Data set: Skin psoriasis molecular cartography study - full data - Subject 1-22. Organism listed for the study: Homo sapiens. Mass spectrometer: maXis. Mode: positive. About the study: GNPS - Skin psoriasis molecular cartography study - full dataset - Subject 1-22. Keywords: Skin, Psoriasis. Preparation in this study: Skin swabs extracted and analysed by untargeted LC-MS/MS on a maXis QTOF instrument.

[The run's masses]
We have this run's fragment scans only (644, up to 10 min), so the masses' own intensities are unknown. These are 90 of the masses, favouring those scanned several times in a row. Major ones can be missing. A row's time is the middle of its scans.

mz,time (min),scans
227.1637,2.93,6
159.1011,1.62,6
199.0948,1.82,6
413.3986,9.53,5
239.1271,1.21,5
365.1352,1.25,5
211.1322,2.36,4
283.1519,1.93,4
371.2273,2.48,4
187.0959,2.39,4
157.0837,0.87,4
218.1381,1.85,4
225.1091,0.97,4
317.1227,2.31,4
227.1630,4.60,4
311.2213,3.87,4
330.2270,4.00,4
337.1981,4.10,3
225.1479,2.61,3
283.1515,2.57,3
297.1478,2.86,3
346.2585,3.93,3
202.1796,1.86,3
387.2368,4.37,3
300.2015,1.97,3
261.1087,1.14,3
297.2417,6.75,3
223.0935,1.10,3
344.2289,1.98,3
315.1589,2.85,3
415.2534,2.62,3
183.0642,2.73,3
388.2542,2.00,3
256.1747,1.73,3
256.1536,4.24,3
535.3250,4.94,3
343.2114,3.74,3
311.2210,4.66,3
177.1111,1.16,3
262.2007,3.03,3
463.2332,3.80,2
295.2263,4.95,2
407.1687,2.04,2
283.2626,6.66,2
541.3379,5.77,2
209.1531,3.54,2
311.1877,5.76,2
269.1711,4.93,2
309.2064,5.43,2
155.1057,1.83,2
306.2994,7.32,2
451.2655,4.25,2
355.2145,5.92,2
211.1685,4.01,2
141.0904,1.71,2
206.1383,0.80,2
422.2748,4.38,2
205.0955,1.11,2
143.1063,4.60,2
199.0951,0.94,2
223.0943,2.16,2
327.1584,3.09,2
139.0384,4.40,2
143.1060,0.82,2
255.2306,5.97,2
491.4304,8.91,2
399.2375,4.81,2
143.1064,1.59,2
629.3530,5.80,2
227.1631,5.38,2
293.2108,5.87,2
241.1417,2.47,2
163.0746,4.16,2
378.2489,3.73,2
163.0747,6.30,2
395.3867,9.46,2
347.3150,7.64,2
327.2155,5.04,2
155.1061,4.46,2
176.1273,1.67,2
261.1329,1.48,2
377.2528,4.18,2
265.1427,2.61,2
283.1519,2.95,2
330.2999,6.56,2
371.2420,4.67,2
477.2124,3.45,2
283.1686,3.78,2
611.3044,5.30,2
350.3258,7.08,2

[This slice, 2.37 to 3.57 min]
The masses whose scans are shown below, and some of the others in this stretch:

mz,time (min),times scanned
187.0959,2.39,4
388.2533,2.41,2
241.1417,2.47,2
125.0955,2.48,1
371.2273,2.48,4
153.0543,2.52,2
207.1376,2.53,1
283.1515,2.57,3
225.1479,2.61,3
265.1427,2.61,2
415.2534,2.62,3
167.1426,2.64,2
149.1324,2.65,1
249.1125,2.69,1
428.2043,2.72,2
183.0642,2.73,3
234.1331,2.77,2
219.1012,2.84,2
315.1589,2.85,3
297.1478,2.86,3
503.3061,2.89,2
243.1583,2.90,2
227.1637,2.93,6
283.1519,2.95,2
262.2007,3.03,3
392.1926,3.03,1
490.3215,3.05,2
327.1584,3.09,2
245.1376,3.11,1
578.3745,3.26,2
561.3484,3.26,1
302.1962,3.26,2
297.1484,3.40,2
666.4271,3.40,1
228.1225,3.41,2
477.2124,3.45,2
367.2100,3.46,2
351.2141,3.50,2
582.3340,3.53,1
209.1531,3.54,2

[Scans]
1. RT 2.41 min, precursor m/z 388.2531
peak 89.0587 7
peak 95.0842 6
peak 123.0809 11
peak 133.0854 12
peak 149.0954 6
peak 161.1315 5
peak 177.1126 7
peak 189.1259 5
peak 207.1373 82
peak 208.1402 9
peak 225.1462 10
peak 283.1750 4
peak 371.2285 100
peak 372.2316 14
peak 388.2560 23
Likely Octaethylene glycol, OCCOCCOCCOCCOCCOCCOCCOCCO (C16H34O9, [M+NH4]+). Likely class: Organooxygen compounds.
Peaks: 89.0587: C4H9O2+; 95.0842: C7H11+; 123.0809: C8H11O+; 133.0854: C6H13O3+; 149.0954: C10H13O+; 161.1315: C12H17+; 177.1126: C8H17O4+; 189.1259: C13H17O+; 207.1373: C13H19O2+; 225.1462: C13H21O3+; 283.1750: C12H27O7+; 371.2285: C16H35O9+ (loss of NH3); 388.2560: C16H38NO9+ precursor
Chance of each structure for C16H34O9 [M+NH4]+: Octaethylene glycol, OCCOCCOCCOCCOCCOCCOCCOCCO 0.82; something else 0.18

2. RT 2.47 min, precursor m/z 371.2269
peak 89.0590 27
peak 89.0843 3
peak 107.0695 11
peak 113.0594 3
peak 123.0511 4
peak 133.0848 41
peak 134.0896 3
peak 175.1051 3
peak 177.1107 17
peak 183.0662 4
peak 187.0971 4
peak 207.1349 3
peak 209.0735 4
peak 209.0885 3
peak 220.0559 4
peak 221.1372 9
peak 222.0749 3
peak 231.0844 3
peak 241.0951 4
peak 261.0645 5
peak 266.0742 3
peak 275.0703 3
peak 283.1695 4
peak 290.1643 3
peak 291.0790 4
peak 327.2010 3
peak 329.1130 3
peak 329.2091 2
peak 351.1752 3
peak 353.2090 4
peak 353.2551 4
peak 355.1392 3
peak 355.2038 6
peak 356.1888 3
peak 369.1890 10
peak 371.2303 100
Appears at about the same time as scan 1, and together they fit one molecule, C16H34O9, as [M+NH4]+ there and [M+H]+ here. Without that clue: Small ions: 107.0695 C4H11O3+, 89.0590 C4H9O2+. Possible markers: 89.0590 (polyethylene glycol unit). Candidate ion formulas, none certain: C16H35O9+, score 0.37.

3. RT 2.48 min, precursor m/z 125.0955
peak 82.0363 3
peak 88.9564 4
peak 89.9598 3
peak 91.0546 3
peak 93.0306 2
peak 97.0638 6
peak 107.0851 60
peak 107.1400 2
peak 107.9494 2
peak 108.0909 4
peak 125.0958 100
Ion C8H13O+, likely [M+H]+ of C8H12O; structure open.
Peaks: 91.0546: C7H7+; 97.0638: C6H9O+ (loss of C2H4); 107.0851: C8H11+ (loss of H2O); 125.0958: C8H13O+ precursor

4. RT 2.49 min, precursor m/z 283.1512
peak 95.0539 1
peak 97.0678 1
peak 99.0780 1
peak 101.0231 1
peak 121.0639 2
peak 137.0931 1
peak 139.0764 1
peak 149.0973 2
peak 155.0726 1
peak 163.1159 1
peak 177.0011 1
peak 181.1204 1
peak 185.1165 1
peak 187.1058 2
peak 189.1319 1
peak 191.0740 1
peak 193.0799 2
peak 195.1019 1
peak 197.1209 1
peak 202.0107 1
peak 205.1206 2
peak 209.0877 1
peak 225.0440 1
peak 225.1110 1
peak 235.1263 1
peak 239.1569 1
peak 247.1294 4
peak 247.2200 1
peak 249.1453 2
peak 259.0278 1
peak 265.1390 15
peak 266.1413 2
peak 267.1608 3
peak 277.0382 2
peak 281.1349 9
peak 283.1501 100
Tentative composition C13H24NaO5+.

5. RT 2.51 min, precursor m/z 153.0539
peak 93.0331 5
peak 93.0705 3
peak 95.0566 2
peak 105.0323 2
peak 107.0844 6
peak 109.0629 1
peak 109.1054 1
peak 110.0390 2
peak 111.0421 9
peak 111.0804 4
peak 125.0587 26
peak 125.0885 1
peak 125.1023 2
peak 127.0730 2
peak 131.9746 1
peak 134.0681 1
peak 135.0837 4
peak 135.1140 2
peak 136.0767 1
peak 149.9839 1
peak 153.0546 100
Ion C8H9O3+, likely [M+H]+ of C8H8O3; structure open.
Peaks: 93.0331: C6H5O+ (loss of C2H4O2); 105.0323: C7H5O+ (loss of CH4O2); 125.0587: C7H9O2+ (loss of CO); 153.0546: C8H9O3+ precursor
Chance of each structure for C8H8O3 [M+H]+: Vanillin, COc1cc(C=O)ccc1O 0.19; 3-Hydroxyphenylacetic acid, O=C(O)Cc1cccc(O)c1 0.07; 3,4-di(ethylidene)oxolane-2,5-dione, CC=C1C(=O)OC(=O)C1=CC 0.04; something else 0.70

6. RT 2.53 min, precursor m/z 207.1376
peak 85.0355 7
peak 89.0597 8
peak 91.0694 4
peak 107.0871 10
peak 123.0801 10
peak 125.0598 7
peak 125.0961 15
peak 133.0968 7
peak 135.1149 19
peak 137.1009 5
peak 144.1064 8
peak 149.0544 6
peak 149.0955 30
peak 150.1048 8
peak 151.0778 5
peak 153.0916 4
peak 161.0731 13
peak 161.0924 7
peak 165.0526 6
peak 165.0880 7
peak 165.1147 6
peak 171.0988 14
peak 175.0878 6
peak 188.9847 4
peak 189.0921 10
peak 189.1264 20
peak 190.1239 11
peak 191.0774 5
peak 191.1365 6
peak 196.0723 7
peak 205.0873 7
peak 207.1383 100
Ion C13H19O2+, likely [M+H]+ of C13H18O2; structure open.

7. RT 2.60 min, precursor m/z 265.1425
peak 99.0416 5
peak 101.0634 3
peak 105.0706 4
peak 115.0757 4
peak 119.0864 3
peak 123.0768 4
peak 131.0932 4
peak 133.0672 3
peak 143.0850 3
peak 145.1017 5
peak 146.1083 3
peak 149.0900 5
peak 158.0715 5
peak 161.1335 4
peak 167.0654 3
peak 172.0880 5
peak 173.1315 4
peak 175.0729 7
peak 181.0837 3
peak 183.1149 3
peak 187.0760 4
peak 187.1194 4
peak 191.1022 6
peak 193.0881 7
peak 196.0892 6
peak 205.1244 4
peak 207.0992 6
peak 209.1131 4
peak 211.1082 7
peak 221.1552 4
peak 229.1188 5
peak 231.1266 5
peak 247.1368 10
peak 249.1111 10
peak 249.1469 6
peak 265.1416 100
Ion C15H21O4+, likely [M+H]+ of C15H20O4; structure open.

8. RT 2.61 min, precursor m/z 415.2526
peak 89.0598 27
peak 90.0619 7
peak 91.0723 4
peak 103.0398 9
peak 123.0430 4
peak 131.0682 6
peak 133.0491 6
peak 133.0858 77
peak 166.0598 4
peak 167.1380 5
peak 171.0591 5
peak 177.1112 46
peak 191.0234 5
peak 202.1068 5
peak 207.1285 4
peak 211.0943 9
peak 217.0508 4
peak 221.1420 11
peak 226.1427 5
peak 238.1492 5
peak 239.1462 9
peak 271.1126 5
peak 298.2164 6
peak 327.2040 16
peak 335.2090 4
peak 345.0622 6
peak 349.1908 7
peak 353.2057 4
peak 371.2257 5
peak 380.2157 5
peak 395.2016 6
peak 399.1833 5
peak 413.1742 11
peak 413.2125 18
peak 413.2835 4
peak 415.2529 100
Likely Nonaethylene glycol, OCCOCCOCCOCCOCCOCCOCCOCCOCCO (C18H38O10, [M+H]+). Likely class: Organooxygen compounds.
Peaks: 89.0598: C4H9O2+; 103.0398: C4H7O3+; 123.0430: C7H7O2+; 133.0491: C5H9O4+; 133.0858: C6H13O3+; 177.1112: C8H17O4+; 211.0943: C11H15O4+; 371.2257: C16H35O9+ (loss of C2H4O); 415.2529: C18H39O10+ precursor
Chance of each structure for C18H38O10 [M+H]+: Nonaethylene glycol, OCCOCCOCCOCCOCCOCCOCCOCCOCCO 0.79; OCCOCCOCCOCC(COCCO)COCCOCCOCCO 0.06; COCOCOCCCOCOCCCOCOCCCOCCOCCO 0.03; something else 0.12

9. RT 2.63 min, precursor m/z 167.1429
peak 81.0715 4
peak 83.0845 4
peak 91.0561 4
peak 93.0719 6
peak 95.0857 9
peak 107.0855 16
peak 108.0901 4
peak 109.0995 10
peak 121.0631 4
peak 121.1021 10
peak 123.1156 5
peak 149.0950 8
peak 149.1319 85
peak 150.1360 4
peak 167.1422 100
The ion is C11H19O+. A better scan would help confirm this.
Peaks: 83.0845: C6H11+ (loss of C5H8O); 95.0857: C7H11+ (loss of C4H8O); 107.0855: C8H11+ (loss of C3H8O); 123.1156: C9H15+ (loss of C2H4O); 149.1319: C11H17+ (loss of H2O); 167.1422: C11H19O+ precursor
Chance of each structure for C11H18O [M+H]+: Nopol, CC1(C)C2CC=C(CCO)C1C2 0.12; something else 0.88

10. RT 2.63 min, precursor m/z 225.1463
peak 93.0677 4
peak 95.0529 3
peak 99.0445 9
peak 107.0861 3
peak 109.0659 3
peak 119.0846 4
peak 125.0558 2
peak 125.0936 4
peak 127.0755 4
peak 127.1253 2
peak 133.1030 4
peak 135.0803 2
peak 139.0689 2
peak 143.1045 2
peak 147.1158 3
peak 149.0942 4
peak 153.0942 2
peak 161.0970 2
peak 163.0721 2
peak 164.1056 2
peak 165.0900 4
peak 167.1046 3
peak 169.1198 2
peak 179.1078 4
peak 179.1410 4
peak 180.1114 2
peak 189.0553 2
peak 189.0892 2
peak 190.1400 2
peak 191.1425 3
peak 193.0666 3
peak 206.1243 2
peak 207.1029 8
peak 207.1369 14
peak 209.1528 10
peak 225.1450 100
Losses from the precursor: CH2O2 to 179.1410.

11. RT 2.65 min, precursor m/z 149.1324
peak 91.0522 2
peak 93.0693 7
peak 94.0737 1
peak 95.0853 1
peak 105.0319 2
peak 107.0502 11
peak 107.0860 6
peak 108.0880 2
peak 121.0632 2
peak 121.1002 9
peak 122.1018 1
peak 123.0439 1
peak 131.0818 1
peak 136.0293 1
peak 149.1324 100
The ion is C11H17+.
Peaks: 93.0693: C7H9+ (loss of C4H8); 95.0853: C7H11+ (loss of C4H6); 107.0860: C8H11+ (loss of C3H6); 121.1002: C9H13+ (loss of C2H4); 149.1324: C11H17+ precursor
Chance of each structure for C11H18O [M+H-H2O]+: 2-(4-methylcyclohex-3-en-1-yl)but-3-en-2-ol, C=CC(C)(O)C1CC=C(C)CC1 0.12; something else 0.88

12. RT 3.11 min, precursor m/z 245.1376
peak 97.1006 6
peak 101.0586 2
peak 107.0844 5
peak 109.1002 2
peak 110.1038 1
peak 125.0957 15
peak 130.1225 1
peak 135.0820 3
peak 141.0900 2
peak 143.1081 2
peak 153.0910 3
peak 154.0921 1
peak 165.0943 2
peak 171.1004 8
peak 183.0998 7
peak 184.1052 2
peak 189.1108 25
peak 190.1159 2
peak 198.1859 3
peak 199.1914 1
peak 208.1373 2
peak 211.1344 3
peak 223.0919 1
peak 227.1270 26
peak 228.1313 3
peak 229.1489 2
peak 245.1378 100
The ion is C12H21O5+.
Peaks: 97.1006: C7H13+; 101.0586: C5H9O2+; 107.0844: C8H11+; 109.1002: C8H13+; 125.0957: C8H13O+; 141.0900: C8H13O2+; 153.0910: C9H13O2+ (loss of C3H8O3); 171.1004: C9H15O3+ (loss of C3H6O2); 183.0998: C10H15O3+ (loss of C2H6O2); 189.1108: C9H17O4+ (loss of C3H4O); 227.1270: C12H19O4+ (loss of H2O); 245.1378: C12H21O5+ precursor

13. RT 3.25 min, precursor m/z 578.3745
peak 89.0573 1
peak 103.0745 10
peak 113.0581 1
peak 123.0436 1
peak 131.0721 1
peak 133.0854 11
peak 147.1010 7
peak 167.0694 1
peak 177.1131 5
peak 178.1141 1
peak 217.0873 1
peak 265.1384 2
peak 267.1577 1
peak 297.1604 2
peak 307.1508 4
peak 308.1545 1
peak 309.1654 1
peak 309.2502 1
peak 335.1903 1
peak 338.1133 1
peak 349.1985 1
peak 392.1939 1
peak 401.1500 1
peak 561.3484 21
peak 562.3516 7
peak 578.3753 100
The ion is C25H56NO13+. Likely class: Organooxygen compounds.
Peaks: 103.0745: C5H11O2+; 113.0581: C6H9O2+; 123.0436: C7H7O2+; 133.0854: C6H13O3+; 147.1010: C7H15O3+; 167.0694: C9H11O3+; 177.1131: C11H15NO+•; 267.1577: C15H23O4+; 307.1508: C17H23O5+; 561.3484: C25H53O13+ (loss of NH3); 578.3753: C25H56NO13+ precursor

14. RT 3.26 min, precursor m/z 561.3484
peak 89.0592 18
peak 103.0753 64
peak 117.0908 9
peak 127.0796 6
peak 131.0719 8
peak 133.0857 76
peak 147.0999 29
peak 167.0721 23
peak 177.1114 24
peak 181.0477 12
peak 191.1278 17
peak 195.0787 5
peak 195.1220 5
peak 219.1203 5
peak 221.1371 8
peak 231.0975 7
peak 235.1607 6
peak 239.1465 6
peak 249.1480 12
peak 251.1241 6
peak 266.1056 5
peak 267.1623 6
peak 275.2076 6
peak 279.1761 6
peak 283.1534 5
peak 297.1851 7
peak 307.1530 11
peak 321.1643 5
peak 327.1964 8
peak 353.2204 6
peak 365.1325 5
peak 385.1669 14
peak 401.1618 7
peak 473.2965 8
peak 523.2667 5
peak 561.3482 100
Ion C25H53O13+, likely [M+H]+ of C25H52O13; structure open. Likely class: Organooxygen compounds.
Peaks: 89.0592: C4H9O2+; 103.0753: C5H11O2+; 117.0908: C6H13O2+; 133.0857: C6H13O3+; 147.0999: C7H15O3+; 177.1114: C8H17O4+; 181.0477: C9H9O4+; 191.1278: C9H19O4+; 195.0787: C14H11O+; 195.1220: C8H19O5+; 221.1371: C10H21O5+; 239.1465: C10H23O6+; 249.1480: C15H21O3+; 283.1534: C15H23O5+; 297.1851: C20H25O2+; 307.1530: C17H23O5+; 473.2965: C21H45O11+ (loss of C4H8O2); 561.3482: C25H53O13+ precursor
Chance of each structure for C25H52O13 [M+H]+: COCCOCCOCCOCCOCCOCCOCCOCCOCCOCCOCCOCCO 0.38; CC(O)COCCOCCOCCOCCOCCOCCOCCOCCOCCOCCOCCO 0.06; OCCOCCOCCOCCOCCOCCCOCCOCCOCCOCCOCCOCCO (in silico) 0.04; something else 0.52

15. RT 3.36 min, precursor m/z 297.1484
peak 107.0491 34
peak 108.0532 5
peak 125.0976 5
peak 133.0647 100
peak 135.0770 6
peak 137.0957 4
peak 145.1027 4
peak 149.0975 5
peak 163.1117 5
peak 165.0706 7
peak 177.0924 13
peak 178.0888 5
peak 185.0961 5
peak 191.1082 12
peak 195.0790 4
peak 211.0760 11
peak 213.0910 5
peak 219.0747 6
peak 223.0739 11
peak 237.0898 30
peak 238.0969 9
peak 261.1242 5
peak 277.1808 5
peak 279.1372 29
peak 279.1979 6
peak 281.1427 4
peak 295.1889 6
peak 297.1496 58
The ion is C19H21O3+.
Peaks: 107.0491: C7H7O+; 133.0647: C9H9O+; 137.0957: C9H13O+; 163.1117: C11H15O+; 165.0706: C13H9+; 185.0961: C13H13O+; 195.0790: C14H11O+; 211.0760: C14H11O2+ (loss of C5H10O); 213.0910: C14H13O2+ (loss of C5H8O); 223.0739: C15H11O2+ (loss of C4H10O); 237.0898: C16H13O2+ (loss of C3H8O); 279.1372: C19H19O2+ (loss of H2O); 297.1496: C19H21O3+ precursor

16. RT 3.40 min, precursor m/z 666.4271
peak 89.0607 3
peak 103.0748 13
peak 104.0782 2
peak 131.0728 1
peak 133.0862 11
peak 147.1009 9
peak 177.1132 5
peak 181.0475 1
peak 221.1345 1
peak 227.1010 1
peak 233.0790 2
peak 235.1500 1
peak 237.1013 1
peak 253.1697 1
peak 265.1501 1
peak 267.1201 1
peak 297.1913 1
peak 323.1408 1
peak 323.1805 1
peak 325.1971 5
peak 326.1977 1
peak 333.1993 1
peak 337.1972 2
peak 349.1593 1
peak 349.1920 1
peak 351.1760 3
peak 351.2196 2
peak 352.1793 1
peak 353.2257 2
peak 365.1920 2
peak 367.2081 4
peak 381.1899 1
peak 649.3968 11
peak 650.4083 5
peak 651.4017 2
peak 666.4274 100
The ion is C29H64NO15+. Likely class: Organooxygen compounds.
Peaks: 89.0607: C4H9O2+; 103.0748: C5H11O2+; 133.0862: C6H13O3+; 147.1009: C7H15O3+; 177.1132: C11H15NO+•; 233.0790: C13H13O4+; 267.1201: C14H19O5+; 297.1913: C13H29O7+; 323.1805: C25H23+; 349.1920: C27H25+; 351.2196: C23H29NO2+•; 353.2257: C27H29+; 365.1920: C20H29O6+; 649.3968: C29H61O15+ (loss of NH3); 666.4274: C29H64NO15+ precursor

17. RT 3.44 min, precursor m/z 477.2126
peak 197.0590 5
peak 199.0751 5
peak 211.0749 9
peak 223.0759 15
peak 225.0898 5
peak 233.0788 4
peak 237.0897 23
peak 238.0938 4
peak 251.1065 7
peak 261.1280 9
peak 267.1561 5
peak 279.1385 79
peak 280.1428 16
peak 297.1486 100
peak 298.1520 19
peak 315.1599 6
Ion C25H33O9+, likely [M+H]+ of C25H32O9; structure open.
Peaks: 197.0590: C13H9O2+; 199.0751: C13H11O2+; 211.0749: C14H11O2+; 223.0759: C15H11O2+; 225.0898: C15H13O2+; 233.0788: C13H13O4+; 237.0897: C16H13O2+; 251.1065: C17H15O2+; 261.1280: C19H17O+; 279.1385: C19H19O2+; 297.1486: C19H21O3+; 315.1599: C19H23O4+

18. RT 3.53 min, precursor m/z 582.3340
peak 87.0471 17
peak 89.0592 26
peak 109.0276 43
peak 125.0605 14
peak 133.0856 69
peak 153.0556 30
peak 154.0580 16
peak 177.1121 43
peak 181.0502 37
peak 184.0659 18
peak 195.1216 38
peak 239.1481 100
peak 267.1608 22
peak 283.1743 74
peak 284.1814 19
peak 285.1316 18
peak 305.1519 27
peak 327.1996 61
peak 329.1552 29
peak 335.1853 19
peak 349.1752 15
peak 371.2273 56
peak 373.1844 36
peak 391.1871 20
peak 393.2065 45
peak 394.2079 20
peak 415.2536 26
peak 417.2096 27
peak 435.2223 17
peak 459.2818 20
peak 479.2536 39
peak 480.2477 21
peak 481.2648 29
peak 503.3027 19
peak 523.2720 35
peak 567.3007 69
Small ions: 125.0605 C7H9O2+, 89.0592 C4H9O2+. Possible markers: 89.0592 (polyethylene glycol unit).

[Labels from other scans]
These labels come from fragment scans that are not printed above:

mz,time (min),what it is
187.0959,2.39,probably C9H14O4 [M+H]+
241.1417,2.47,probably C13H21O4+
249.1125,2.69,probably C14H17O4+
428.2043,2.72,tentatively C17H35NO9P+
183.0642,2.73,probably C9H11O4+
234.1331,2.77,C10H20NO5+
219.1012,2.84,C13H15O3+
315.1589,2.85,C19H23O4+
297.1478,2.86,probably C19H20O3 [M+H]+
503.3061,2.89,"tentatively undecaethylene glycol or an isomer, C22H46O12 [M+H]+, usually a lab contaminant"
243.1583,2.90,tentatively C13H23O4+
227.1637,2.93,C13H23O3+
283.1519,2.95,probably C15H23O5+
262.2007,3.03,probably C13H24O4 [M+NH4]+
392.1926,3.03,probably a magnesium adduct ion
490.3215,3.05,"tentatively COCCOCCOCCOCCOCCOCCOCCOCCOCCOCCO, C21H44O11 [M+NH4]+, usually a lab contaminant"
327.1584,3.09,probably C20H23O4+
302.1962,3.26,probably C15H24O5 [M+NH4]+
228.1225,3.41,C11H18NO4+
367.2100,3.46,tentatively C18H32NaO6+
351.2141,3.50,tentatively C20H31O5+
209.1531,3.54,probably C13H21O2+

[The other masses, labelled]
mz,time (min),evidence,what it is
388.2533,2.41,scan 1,"likely Octaethylene glycol, C16H34O9 [M+NH4]+, usually a lab contaminant"
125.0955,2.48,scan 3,probably C8H12O [M+H]+
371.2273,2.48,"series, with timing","probably [M+H]+ of the molecule that gives 388.2533 (likely Octaethylene glycol), usually a lab contaminant"
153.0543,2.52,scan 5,probably C8H8O3 [M+H]+
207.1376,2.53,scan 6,probably C13H18O2 [M+H]+
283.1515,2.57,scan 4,tentatively C13H24NaO5+
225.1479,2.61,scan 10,unknown
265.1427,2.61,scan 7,probably C15H20O4 [M+H]+
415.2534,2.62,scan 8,"likely Nonaethylene glycol, C18H38O10 [M+H]+, usually a lab contaminant"
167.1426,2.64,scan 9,probably C11H19O+
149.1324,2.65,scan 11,C11H17+
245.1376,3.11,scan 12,C12H21O5+
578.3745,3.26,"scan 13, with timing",probably [M+NH4]+ of the molecule that gives 561.3484 (C25H52O13)
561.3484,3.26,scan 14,probably C25H52O13 [M+H]+
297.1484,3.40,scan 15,C19H21O3+
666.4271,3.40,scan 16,C29H64NO15+
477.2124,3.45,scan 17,probably C25H32O9 [M+H]+
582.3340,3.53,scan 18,unknown

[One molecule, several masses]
- At 2.41 min, 2 masses probably come from one molecule, likely Octaethylene glycol (C16H34O9), usually a lab contaminant: 388.2533 [M+NH4]+ and 371.2273 [M+H]+.
- At 3.26 min, 2 masses probably come from one molecule, C25H52O13: 561.3484 [M+H]+ and 578.3745 [M+NH4]+.